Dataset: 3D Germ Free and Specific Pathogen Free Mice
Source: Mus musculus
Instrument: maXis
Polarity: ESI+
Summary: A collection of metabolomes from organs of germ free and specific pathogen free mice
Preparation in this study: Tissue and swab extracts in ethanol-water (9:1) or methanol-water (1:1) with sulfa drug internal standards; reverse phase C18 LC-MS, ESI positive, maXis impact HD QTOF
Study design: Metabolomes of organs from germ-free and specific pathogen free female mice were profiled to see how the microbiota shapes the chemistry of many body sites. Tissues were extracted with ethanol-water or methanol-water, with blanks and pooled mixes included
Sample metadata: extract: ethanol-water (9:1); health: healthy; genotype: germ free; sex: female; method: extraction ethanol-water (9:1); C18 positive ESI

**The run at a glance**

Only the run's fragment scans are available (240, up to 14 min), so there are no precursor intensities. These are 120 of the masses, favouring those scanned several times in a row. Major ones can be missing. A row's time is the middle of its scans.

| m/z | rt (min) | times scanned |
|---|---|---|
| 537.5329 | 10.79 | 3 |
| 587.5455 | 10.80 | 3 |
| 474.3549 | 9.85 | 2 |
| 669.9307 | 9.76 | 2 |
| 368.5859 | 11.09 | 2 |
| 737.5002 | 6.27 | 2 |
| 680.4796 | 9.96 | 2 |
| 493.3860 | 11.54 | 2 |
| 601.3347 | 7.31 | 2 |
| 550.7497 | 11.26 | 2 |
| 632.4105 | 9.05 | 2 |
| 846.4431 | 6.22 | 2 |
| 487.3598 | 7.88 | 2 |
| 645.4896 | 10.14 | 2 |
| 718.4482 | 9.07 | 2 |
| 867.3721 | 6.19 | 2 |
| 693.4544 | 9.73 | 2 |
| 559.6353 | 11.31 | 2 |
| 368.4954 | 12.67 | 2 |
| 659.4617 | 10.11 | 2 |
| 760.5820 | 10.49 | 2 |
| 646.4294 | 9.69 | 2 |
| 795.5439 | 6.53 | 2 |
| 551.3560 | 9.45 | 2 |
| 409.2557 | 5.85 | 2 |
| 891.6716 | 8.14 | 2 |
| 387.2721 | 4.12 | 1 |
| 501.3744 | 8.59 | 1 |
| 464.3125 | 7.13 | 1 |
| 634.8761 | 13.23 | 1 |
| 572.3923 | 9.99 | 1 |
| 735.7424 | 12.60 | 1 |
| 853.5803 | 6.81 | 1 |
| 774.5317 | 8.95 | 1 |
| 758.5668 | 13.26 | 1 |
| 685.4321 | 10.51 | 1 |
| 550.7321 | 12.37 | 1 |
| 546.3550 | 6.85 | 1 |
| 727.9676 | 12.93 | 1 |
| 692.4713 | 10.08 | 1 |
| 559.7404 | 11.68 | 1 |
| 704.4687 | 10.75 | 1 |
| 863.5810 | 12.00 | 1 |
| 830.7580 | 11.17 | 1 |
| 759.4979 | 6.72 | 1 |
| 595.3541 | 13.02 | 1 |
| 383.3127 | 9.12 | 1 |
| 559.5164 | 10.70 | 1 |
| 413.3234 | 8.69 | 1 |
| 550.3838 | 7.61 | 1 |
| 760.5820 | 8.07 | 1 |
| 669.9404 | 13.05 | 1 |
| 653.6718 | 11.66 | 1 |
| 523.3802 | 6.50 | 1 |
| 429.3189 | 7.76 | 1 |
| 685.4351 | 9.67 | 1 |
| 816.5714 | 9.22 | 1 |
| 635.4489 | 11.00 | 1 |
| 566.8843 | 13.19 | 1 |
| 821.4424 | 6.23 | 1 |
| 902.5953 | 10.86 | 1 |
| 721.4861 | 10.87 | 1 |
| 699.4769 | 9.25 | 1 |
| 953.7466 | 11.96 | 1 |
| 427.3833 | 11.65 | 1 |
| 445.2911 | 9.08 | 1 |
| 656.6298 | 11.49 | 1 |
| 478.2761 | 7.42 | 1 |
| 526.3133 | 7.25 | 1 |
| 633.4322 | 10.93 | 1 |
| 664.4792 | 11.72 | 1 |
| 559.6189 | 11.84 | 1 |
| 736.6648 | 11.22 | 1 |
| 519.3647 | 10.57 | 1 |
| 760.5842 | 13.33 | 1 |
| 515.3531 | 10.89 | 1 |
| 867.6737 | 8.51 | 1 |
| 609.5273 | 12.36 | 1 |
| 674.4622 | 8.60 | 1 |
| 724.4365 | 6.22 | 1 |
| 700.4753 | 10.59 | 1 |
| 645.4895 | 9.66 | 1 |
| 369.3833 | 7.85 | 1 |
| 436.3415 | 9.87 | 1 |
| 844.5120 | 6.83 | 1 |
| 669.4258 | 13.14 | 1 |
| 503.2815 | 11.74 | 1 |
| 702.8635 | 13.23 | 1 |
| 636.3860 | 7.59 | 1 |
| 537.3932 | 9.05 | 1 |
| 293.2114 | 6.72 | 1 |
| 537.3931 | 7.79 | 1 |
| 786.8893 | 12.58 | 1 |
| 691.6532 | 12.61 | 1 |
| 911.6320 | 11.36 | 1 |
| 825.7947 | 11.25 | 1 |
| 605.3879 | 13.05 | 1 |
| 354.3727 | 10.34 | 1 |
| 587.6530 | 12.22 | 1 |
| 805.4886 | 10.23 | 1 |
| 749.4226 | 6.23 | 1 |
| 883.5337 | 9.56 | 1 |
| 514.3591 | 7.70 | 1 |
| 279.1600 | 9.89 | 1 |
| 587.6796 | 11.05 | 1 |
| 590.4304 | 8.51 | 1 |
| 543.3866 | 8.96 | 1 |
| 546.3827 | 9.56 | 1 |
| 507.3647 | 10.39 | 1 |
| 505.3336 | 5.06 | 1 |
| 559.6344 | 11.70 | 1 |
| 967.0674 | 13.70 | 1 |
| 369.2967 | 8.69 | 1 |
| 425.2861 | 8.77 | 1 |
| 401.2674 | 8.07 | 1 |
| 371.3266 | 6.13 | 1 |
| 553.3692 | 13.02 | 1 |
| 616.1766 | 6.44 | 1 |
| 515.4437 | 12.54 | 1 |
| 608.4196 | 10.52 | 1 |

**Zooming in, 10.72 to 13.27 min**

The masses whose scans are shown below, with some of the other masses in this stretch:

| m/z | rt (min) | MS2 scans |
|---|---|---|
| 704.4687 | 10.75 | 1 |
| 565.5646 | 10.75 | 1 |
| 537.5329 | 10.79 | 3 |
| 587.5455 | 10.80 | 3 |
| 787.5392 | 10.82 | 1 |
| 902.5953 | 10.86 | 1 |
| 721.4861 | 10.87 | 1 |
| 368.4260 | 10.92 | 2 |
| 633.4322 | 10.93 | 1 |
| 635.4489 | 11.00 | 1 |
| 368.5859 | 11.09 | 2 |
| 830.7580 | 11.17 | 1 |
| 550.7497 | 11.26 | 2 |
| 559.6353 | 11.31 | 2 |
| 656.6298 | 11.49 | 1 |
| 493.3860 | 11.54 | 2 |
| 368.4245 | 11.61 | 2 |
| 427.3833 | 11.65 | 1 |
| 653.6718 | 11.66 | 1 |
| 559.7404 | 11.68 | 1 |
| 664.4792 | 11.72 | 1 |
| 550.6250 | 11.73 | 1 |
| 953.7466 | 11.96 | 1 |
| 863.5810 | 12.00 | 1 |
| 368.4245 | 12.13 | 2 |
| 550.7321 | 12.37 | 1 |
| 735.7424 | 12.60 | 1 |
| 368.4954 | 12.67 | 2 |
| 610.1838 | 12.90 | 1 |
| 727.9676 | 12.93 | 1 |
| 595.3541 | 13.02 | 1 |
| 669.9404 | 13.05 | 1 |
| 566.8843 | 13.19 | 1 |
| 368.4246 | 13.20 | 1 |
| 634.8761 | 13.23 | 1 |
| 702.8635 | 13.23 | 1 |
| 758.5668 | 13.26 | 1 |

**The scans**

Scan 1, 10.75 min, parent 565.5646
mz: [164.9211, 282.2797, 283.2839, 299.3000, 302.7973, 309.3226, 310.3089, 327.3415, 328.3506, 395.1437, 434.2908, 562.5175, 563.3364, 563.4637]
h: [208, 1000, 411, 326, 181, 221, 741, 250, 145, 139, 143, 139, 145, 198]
Ion formula probably C36H73N2O2+. Some main peaks are unassigned, so the spectrum may be mixed.

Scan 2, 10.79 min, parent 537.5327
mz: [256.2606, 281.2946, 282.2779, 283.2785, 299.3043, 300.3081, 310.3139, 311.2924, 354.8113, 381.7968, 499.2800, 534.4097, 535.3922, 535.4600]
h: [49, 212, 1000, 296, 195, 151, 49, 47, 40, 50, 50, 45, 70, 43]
Ion formula probably C34H69N2O2+. This scan alone may not settle the call. (p = 0.83).
Ranked candidates for C34H68N2O2 [M+H]+: N-[2-(hexadecanoylamino)ethyl]hexadecanamide, CCCCCCCCCCCCCCCC(=O)NCCNC(=O)CCCCCCCCCCCCCCC 0.22 | 2-hexyl-N-[2-(2-hexyldecanoylamino)ethyl]decanamide, CCCCCCCCC(CCCCCC)C(=O)NCCNC(=O)C(CCCCCC)CCCCCCCC 0.05 | other 0.73

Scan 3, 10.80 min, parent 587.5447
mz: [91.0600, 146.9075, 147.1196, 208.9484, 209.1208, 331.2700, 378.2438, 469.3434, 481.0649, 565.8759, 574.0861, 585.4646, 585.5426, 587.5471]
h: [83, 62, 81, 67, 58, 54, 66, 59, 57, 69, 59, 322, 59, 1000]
Ion formula probably C36H72N2NaO2+. Another ion of the same compound would help confirm this.

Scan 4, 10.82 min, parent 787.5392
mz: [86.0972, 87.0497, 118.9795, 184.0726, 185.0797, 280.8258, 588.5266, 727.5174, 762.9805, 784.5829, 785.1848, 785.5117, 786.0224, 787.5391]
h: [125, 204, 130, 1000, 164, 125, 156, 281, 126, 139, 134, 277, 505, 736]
Mass differences fit C2H4O2 to 727.5174. Fragments with one fitting formula: 86.0972 C5H12N+. No confident formula. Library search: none.

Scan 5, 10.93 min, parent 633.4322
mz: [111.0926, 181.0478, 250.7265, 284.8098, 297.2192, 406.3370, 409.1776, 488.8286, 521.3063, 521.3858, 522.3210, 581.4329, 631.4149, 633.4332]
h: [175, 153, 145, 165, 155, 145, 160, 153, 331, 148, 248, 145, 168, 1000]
Ion formula probably C35H62NaO8+. Some main peaks are unassigned, so the spectrum may be mixed.

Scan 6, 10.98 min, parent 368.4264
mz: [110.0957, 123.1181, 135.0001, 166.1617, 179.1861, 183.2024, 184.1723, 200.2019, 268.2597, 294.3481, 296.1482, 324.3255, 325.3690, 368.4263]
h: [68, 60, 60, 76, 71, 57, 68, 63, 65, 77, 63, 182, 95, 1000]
Ion formula probably C25H54N+. This scan alone may not settle the call.

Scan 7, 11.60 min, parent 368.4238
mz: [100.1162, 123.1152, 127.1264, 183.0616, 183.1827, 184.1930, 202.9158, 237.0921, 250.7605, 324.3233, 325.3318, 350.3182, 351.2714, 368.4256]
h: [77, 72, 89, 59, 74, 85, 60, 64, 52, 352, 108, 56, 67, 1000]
Ion formula probably C25H54N+. This scan alone may not settle the call.

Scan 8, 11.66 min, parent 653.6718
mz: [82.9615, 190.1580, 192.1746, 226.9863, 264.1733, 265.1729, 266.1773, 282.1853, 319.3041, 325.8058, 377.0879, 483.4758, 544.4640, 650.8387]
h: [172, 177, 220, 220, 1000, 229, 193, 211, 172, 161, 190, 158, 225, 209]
Tentative formulas, best first: C45H85N2+ 0.10. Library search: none.

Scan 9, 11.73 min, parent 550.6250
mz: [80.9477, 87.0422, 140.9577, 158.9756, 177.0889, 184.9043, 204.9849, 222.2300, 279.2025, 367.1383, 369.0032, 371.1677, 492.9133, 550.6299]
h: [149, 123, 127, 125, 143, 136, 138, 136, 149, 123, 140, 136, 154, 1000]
Ion formula probably C38H80N+. This scan alone may not settle the call. Some main peaks are unassigned, so the spectrum may be mixed.

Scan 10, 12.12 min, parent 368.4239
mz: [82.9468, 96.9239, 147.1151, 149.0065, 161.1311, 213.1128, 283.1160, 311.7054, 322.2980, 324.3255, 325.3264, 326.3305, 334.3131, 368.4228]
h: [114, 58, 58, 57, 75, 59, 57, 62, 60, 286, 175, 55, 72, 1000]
Ion formula probably C25H54N+. This scan alone may not settle the call.

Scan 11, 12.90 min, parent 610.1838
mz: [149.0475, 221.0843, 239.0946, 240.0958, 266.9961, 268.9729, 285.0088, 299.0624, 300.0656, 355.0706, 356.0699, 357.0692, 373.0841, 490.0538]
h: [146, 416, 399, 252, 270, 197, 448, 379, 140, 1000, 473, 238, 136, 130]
Likely siloxane background ion. This scan alone may not settle the call. (p = 0.87)

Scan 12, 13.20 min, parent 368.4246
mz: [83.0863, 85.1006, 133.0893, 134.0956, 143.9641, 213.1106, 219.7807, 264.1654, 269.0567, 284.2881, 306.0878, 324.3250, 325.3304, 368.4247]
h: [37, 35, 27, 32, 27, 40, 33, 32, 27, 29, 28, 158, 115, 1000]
Ion formula probably C25H54N+.

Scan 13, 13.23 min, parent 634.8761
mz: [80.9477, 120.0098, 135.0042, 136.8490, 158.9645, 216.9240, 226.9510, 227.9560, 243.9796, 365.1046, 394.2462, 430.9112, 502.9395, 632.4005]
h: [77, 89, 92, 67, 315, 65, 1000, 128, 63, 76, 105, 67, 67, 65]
Likely salt cluster ion. (p = 0.65)

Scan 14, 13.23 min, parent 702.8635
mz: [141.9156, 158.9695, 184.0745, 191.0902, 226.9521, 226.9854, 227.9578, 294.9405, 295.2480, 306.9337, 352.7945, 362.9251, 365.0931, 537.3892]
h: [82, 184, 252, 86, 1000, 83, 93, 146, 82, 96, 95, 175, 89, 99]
Likely salt cluster ion. This scan alone may not settle the call. (p = 0.89)

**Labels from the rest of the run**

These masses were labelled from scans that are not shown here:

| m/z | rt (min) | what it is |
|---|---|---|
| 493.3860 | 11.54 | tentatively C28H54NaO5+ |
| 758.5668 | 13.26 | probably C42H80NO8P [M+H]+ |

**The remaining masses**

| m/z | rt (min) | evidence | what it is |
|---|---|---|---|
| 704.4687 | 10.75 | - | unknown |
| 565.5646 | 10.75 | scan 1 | tentatively C36H73N2O2+ (the spectrum may be mixed) |
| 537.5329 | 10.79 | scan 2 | tentatively C34H69N2O2+ |
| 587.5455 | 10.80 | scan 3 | tentatively C36H72N2NaO2+ |
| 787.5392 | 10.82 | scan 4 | unknown |
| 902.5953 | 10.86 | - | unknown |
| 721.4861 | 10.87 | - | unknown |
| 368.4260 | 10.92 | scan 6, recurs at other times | tentatively C25H54N+ (perhaps background, or a peak's tail) |
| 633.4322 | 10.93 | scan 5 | tentatively C35H62NaO8+ (the spectrum may be mixed) |
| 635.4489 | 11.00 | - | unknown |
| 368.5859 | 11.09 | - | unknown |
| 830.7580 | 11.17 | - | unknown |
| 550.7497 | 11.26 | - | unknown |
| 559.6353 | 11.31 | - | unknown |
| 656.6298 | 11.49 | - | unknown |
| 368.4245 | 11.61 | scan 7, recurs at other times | tentatively C25H54N+ (perhaps background, or a peak's tail) |
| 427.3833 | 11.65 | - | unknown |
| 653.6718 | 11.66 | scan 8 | unknown |
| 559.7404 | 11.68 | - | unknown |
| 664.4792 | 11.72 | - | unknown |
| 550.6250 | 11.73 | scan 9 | tentatively C38H80N+ (the spectrum may be mixed) |
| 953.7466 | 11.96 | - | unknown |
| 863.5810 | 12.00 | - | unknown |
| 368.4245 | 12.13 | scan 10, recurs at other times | tentatively C25H54N+ (perhaps background, or a peak's tail) |
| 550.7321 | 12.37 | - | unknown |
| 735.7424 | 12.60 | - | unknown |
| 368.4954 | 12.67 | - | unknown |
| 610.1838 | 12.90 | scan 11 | probably a siloxane background ion |
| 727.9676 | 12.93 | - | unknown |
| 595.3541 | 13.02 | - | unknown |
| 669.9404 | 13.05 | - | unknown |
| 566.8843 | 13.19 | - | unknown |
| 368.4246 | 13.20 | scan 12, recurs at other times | tentatively C25H54N+ (perhaps background, or a peak's tail) |
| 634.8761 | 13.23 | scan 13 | probably a salt cluster ion |
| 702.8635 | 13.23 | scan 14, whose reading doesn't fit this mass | unknown |